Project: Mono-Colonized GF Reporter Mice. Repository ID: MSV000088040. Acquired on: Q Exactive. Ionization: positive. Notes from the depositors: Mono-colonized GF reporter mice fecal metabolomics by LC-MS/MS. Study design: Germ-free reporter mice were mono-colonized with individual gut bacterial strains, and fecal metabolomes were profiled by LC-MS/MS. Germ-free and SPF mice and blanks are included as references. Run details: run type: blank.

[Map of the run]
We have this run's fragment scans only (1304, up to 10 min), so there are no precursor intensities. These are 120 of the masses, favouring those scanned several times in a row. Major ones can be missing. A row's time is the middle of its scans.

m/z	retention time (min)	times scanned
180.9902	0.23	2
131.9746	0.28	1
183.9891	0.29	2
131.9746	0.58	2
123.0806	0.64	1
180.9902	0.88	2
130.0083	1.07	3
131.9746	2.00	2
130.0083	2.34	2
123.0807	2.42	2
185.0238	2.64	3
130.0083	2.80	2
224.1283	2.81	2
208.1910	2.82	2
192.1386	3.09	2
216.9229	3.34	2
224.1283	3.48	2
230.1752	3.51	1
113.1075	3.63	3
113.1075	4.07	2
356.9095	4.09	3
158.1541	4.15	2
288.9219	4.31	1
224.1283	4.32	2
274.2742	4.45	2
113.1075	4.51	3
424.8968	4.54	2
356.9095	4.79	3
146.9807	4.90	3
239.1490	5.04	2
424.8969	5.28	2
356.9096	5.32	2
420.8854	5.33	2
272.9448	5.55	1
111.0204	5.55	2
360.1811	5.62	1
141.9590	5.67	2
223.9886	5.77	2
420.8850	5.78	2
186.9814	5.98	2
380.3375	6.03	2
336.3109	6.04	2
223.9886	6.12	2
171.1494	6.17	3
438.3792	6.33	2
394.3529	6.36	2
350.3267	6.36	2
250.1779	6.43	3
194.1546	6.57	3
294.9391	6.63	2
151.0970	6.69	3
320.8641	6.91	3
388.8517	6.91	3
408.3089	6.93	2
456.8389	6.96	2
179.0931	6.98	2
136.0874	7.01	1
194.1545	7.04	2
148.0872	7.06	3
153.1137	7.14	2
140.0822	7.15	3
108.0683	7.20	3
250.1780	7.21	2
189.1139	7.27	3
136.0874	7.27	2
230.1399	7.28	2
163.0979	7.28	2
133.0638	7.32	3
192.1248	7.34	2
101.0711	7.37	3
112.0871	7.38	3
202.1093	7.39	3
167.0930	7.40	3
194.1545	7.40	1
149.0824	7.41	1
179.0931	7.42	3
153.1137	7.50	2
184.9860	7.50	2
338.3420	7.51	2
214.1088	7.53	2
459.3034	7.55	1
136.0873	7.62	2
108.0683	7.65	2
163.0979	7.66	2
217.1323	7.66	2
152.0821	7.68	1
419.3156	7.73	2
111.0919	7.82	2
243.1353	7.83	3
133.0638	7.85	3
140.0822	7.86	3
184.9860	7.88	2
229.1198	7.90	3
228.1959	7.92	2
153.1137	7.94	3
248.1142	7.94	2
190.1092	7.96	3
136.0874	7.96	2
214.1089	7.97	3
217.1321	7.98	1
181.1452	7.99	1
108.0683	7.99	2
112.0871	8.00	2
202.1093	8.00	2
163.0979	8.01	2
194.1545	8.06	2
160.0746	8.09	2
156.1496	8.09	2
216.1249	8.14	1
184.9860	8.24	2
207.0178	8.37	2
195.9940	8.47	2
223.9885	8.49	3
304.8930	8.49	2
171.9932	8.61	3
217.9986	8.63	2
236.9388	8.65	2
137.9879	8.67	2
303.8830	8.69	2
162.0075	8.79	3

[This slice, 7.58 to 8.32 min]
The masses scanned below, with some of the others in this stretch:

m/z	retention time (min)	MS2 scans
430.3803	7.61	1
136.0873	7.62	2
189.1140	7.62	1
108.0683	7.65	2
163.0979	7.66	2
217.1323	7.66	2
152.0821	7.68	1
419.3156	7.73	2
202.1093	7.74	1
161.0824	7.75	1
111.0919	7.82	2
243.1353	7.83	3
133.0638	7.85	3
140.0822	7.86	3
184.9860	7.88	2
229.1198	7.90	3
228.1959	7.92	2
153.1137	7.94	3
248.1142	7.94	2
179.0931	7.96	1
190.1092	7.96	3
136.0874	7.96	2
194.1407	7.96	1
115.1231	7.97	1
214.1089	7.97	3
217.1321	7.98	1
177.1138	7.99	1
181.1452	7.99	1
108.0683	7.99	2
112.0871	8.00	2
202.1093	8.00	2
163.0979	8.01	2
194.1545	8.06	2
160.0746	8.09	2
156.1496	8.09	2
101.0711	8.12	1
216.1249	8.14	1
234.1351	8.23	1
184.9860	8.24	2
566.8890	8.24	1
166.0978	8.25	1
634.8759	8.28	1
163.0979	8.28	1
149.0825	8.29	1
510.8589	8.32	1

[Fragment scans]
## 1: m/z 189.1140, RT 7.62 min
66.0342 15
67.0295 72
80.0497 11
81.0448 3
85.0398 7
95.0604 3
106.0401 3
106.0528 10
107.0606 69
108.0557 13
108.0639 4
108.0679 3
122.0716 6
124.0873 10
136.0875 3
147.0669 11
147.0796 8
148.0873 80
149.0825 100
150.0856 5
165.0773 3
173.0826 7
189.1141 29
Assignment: The ion is C10H13N4+.
Peak formulas, by exact mass:
66.0342: C4H4N+
67.0295: C3H3N2+
80.0497: C5H6N+
107.0606: C6H7N2+
108.0557: C5H6N3+
122.0716: C6H8N3+
124.0873: C6H10N3+
147.0669: C7H7N4+
148.0873: C8H10N3+
149.0825: C7H9N4+
173.0826: C9H9N4+
189.1141: C10H13N4+ precursor

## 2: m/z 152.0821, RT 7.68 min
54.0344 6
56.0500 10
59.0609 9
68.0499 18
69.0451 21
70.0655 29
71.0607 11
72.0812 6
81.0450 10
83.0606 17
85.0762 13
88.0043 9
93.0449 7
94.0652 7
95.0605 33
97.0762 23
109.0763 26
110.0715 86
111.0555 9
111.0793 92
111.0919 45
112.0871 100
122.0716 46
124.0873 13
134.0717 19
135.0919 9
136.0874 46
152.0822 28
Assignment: The ion is C7H10N3O+.
Peak formulas, by exact mass:
54.0344: C3H4N+
56.0500: C3H6N+
59.0609: C2H7N2+
68.0499: C4H6N+
69.0451: C3H5N2+
70.0655: C4H8N+
71.0607: C3H7N2+
81.0450: C4H5N2+
83.0606: C4H7N2+
85.0762: C4H9N2+
93.0449: C5H5N2+
94.0652: C6H8N+
95.0605: C5H7N2+
97.0762: C5H9N2+
109.0763: C6H9N2+
110.0715: C5H8N3+
111.0555: C5H7N2O+
122.0716: C6H8N3+
124.0873: C6H10N3+
134.0717: C7H8N3+
152.0822: C7H10N3O+ precursor

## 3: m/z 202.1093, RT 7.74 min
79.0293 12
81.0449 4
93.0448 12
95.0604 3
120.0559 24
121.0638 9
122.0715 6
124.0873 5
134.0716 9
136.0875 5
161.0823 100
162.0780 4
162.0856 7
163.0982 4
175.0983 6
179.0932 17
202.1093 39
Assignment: The ion is C10H12N5+.
Peak formulas, by exact mass:
79.0293: C4H3N2+
93.0448: C5H5N2+
120.0559: C6H6N3+
122.0715: C6H8N3+
124.0873: C6H10N3+
134.0716: C7H8N3+
136.0875: C7H10N3+
161.0823: C8H9N4+
163.0982: C8H11N4+
175.0983: C9H11N4+
202.1093: C10H12N5+ precursor

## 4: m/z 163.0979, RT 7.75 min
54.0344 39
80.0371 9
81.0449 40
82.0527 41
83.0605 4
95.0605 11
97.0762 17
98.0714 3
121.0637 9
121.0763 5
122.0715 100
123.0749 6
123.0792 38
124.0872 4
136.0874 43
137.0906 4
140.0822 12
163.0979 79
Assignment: The ion is C8H11N4+.
Peak formulas, by exact mass:
54.0344: C3H4N+
81.0449: C4H5N2+
83.0605: C4H7N2+
95.0605: C5H7N2+
97.0762: C5H9N2+
121.0763: C7H9N2+
122.0715: C6H8N3+
123.0792: C6H9N3+•
124.0872: C6H10N3+
136.0874: C7H10N3+
163.0979: C8H11N4+ precursor

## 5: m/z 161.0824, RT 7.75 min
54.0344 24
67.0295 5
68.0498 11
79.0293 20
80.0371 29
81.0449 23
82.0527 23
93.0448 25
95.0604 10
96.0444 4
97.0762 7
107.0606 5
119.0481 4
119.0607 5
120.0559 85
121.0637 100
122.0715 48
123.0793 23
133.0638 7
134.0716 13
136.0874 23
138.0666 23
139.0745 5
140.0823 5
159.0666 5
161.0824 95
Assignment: The ion is C8H9N4+.
Peak formulas, by exact mass:
54.0344: C3H4N+
67.0295: C3H3N2+
68.0498: C4H6N+
79.0293: C4H3N2+
80.0371: C4H4N2+•
81.0449: C4H5N2+
93.0448: C5H5N2+
95.0604: C5H7N2+
107.0606: C6H7N2+
119.0607: C7H7N2+
120.0559: C6H6N3+
121.0637: C6H7N3+•
122.0715: C6H8N3+
134.0716: C7H8N3+
161.0824: C8H9N4+ precursor

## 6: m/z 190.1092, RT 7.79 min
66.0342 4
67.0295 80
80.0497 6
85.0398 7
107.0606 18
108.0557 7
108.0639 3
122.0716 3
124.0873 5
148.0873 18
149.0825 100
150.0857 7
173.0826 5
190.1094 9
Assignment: The ion is C9H12N5+.
Peak formulas, by exact mass:
66.0342: C4H4N+
67.0295: C3H3N2+
80.0497: C5H6N+
107.0606: C6H7N2+
108.0557: C5H6N3+
124.0873: C6H10N3+
148.0873: C8H10N3+
149.0825: C7H9N4+
173.0826: C9H9N4+
190.1094: C9H12N5+ precursor

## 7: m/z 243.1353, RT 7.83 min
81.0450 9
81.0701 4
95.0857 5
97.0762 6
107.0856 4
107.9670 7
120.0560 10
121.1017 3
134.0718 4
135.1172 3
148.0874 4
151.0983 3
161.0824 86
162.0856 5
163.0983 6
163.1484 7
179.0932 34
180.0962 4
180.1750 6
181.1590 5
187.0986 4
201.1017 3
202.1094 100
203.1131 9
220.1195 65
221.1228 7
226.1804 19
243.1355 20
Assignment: The ion is C12H15N6+. Another ion of the same compound would help confirm this.
Peak formulas, by exact mass:
81.0450: C4H5N2+
95.0857: C7H11+
97.0762: C5H9N2+
120.0560: C6H6N3+
161.0824: C8H9N4+
163.0983: C8H11N4+
187.0986: C10H11N4+
202.1094: C10H12N5+
243.1355: C12H15N6+ precursor

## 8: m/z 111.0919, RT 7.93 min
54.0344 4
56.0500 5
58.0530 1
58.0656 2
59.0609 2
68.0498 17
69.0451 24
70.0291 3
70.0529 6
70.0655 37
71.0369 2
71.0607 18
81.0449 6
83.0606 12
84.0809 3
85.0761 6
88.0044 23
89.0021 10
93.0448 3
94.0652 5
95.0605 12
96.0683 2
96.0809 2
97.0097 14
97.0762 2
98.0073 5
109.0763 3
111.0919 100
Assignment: The ion is C6H11N2+.
Peak formulas, by exact mass:
54.0344: C3H4N+
56.0500: C3H6N+
58.0656: C3H8N+
59.0609: C2H7N2+
68.0498: C4H6N+
69.0451: C3H5N2+
70.0655: C4H8N+
71.0607: C3H7N2+
81.0449: C4H5N2+
83.0606: C4H7N2+
84.0809: C5H10N+
85.0761: C4H9N2+
94.0652: C6H8N+
95.0605: C5H7N2+
97.0762: C5H9N2+
111.0919: C6H11N2+ precursor

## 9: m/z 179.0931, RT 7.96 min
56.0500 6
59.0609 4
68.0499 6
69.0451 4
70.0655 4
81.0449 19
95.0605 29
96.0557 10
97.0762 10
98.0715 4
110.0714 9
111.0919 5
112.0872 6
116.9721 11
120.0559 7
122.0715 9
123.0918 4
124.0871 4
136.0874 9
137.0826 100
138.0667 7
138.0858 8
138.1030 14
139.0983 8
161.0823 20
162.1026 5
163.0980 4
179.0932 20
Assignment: The ion is C8H11N4O+.
Peak formulas, by exact mass:
56.0500: C3H6N+
59.0609: C2H7N2+
68.0499: C4H6N+
69.0451: C3H5N2+
81.0449: C4H5N2+
95.0605: C5H7N2+
96.0557: C4H6N3+
97.0762: C5H9N2+
110.0714: C5H8N3+
111.0919: C6H11N2+
112.0872: C5H10N3+
120.0559: C6H6N3+
122.0715: C6H8N3+
123.0918: C7H11N2+
124.0871: C6H10N3+
136.0874: C7H10N3+
137.0826: C6H9N4+
138.0667: C6H8N3O+
161.0823: C8H9N4+
179.0932: C8H11N4O+ precursor

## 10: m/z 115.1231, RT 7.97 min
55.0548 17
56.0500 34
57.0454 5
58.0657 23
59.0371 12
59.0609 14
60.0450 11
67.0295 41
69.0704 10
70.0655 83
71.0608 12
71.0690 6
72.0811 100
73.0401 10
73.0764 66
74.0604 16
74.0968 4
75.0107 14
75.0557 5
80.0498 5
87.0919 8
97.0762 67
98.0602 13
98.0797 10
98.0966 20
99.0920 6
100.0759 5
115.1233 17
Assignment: Likely formula C6H14N2 ([M+H]+, ion C6H15N2+).
Peak formulas, by exact mass:
55.0548: C4H7+
56.0500: C3H6N+
57.0454: C2H5N2+
58.0657: C3H8N+
59.0609: C2H7N2+
69.0704: C5H9+
70.0655: C4H8N+
71.0608: C3H7N2+
72.0811: C4H10N+
73.0764: C3H9N2+
74.0968: C4H12N+
87.0919: C4H11N2+
98.0966: C6H12N+
99.0920: C5H11N2+
115.1233: C6H15N2+ precursor

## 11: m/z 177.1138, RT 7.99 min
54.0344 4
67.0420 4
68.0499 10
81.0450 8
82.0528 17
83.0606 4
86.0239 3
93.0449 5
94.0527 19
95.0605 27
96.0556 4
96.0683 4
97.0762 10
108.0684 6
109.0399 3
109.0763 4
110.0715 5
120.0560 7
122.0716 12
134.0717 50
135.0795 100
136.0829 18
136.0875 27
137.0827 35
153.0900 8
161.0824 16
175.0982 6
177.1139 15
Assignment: The ion is C9H13N4+. Another ion of the same compound would help confirm this.
Peak formulas, by exact mass:
54.0344: C3H4N+
68.0499: C4H6N+
81.0450: C4H5N2+
83.0606: C4H7N2+
93.0449: C5H5N2+
94.0527: C5H6N2+•
95.0605: C5H7N2+
97.0762: C5H9N2+
109.0763: C6H9N2+
110.0715: C5H8N3+
120.0560: C6H6N3+
122.0716: C6H8N3+
134.0717: C7H8N3+
135.0795: C7H9N3+•
136.0875: C7H10N3+
137.0827: C6H9N4+
161.0824: C8H9N4+
177.1139: C9H13N4+ precursor

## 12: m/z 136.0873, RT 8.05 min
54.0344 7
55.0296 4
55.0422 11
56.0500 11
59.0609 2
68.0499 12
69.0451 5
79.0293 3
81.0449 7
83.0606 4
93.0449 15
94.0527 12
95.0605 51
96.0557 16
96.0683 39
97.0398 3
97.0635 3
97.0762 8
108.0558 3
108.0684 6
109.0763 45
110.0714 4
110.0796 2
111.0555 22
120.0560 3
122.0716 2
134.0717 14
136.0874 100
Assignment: The ion is C7H10N3+.
Peak formulas, by exact mass:
54.0344: C3H4N+
55.0296: C2H3N2+
56.0500: C3H6N+
59.0609: C2H7N2+
68.0499: C4H6N+
69.0451: C3H5N2+
79.0293: C4H3N2+
81.0449: C4H5N2+
83.0606: C4H7N2+
93.0449: C5H5N2+
94.0527: C5H6N2+•
95.0605: C5H7N2+
96.0557: C4H6N3+
97.0762: C5H9N2+
108.0558: C5H6N3+
108.0684: C6H8N2+•
109.0763: C6H9N2+
110.0714: C5H8N3+
120.0560: C6H6N3+
122.0716: C6H8N3+
136.0874: C7H10N3+ precursor

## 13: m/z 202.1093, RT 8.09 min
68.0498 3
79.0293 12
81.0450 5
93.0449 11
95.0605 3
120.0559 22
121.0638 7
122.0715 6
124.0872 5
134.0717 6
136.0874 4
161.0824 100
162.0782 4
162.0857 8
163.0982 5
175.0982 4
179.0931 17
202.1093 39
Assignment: The ion is C10H12N5+.
Peak formulas, by exact mass:
79.0293: C4H3N2+
81.0450: C4H5N2+
93.0449: C5H5N2+
120.0559: C6H6N3+
122.0715: C6H8N3+
124.0872: C6H10N3+
134.0717: C7H8N3+
136.0874: C7H10N3+
161.0824: C8H9N4+
163.0982: C8H11N4+
175.0982: C9H11N4+
202.1093: C10H12N5+ precursor

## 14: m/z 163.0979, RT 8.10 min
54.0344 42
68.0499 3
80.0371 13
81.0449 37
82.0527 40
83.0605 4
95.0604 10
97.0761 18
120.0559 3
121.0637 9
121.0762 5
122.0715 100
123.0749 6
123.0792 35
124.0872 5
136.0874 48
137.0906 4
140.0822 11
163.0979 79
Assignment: The ion is C8H11N4+.
Peak formulas, by exact mass:
54.0344: C3H4N+
80.0371: C4H4N2+•
81.0449: C4H5N2+
95.0604: C5H7N2+
97.0761: C5H9N2+
121.0762: C7H9N2+
122.0715: C6H8N3+
123.0792: C6H9N3+•
124.0872: C6H10N3+
136.0874: C7H10N3+
163.0979: C8H11N4+ precursor

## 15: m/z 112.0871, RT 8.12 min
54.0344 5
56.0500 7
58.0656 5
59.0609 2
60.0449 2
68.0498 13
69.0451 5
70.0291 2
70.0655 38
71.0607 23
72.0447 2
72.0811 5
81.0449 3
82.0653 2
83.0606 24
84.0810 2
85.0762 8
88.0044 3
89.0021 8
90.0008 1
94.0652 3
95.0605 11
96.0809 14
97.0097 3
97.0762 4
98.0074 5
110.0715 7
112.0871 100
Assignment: The ion is C5H10N3+.
Peak formulas, by exact mass:
54.0344: C3H4N+
56.0500: C3H6N+
58.0656: C3H8N+
59.0609: C2H7N2+
68.0498: C4H6N+
69.0451: C3H5N2+
70.0655: C4H8N+
71.0607: C3H7N2+
72.0811: C4H10N+
81.0449: C4H5N2+
83.0606: C4H7N2+
85.0762: C4H9N2+
95.0605: C5H7N2+
112.0871: C5H10N3+ precursor

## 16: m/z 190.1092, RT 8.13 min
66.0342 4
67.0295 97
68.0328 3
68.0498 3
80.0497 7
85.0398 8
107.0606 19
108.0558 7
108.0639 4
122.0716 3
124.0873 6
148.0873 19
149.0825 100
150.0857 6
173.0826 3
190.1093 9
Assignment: The ion is C9H12N5+.
Peak formulas, by exact mass:
67.0295: C3H3N2+
80.0497: C5H6N+
107.0606: C6H7N2+
108.0558: C5H6N3+
124.0873: C6H10N3+
148.0873: C8H10N3+
149.0825: C7H9N4+
190.1093: C9H12N5+ precursor

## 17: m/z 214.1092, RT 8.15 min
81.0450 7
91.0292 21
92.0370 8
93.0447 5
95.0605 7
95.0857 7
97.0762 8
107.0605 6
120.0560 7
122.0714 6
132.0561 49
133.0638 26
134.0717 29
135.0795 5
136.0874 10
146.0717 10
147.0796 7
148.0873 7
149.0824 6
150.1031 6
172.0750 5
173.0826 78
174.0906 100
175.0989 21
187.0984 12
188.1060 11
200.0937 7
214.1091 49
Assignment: The ion is C11H12N5+.
Peak formulas, by exact mass:
81.0450: C4H5N2+
91.0292: C5H3N2+
93.0447: C5H5N2+
95.0605: C5H7N2+
97.0762: C5H9N2+
107.0605: C6H7N2+
120.0560: C6H6N3+
122.0714: C6H8N3+
132.0561: C7H6N3+
133.0638: C7H7N3+•
134.0717: C7H8N3+
136.0874: C7H10N3+
146.0717: C8H8N3+
148.0873: C8H10N3+
149.0824: C7H9N4+
173.0826: C9H9N4+
174.0906: C9H10N4+•
175.0989: C9H11N4+
187.0984: C10H11N4+
188.1060: C10H12N4+•
200.0937: C10H10N5+
214.1091: C11H12N5+ precursor

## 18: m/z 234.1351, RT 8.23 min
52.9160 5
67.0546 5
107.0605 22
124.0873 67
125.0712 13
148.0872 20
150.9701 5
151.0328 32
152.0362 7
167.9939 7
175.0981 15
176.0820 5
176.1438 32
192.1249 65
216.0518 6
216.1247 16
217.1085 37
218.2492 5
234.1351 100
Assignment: The ion is C11H16N5O+.
Peak formulas, by exact mass:
67.0546: C5H7+
107.0605: C6H7N2+
124.0873: C6H10N3+
125.0712: C6H9N2O+
148.0872: C8H10N3+
175.0981: C9H11N4+
176.0820: C9H10N3O+
192.1249: C9H14N5+
216.1247: C11H14N5+
217.1085: C11H13N4O+
234.1351: C11H16N5O+ precursor

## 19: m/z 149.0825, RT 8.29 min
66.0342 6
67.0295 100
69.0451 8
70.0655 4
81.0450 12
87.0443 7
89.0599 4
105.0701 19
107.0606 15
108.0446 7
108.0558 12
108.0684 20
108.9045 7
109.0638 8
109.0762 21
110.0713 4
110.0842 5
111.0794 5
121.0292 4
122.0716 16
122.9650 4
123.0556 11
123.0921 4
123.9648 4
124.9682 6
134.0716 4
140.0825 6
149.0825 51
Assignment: The ion is C7H9N4+.
Peak formulas, by exact mass:
66.0342: C4H4N+
67.0295: C3H3N2+
69.0451: C3H5N2+
81.0450: C4H5N2+
107.0606: C6H7N2+
108.0558: C5H6N3+
108.0684: C6H8N2+•
109.0762: C6H9N2+
110.0713: C5H8N3+
122.0716: C6H8N3+
149.0825: C7H9N4+ precursor
Candidates for C7H8N4 [M+H]+, with the chance of each:
(2,6-dimethylpyrimidin-4-yl)cyanamide, Cc1cc(NC#N)nc(C)n1: 0.25
(4,6-Dimethylpyrimidin-2-yl)cyanamide, Cc1cc(C)nc(NC#N)n1: 0.12
5,7-dimethyl-[1,2,4]triazolo[1,5-a]pyrimidine, Cc1cc(C)n2ncnc2n1: 0.09
not listed: 0.54

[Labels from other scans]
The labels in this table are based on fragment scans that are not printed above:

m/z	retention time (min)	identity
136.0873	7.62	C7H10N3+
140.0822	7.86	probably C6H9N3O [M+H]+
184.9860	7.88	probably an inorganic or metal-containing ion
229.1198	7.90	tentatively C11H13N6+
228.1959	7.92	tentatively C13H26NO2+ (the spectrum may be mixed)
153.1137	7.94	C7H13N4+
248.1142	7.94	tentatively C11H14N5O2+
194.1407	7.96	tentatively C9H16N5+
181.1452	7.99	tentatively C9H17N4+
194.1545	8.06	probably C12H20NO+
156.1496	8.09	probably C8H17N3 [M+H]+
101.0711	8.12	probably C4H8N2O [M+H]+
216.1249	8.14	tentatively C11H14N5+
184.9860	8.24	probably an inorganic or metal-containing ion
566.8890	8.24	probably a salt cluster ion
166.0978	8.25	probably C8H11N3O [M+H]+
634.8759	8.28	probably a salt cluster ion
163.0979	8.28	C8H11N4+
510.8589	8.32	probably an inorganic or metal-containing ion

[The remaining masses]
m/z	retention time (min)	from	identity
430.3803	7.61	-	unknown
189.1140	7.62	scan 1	C10H13N4+
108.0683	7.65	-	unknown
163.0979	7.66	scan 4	C8H11N4+
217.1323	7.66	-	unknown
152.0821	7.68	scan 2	C7H10N3O+
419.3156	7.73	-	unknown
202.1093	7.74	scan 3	C10H12N5+
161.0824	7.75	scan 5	C8H9N4+
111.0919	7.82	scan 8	C6H11N2+
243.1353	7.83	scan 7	probably C12H15N6+
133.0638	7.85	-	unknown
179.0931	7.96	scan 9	C8H11N4O+
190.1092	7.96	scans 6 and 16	C9H12N5+
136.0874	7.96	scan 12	C7H10N3+
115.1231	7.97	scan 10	probably C6H14N2 [M+H]+
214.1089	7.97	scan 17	C11H12N5+
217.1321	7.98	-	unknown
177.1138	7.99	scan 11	probably C9H13N4+
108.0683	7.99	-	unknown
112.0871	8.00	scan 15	C5H10N3+
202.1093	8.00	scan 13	C10H12N5+
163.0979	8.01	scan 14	C8H11N4+
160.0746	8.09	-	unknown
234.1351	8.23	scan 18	C11H16N5O+
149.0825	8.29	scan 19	C7H9N4+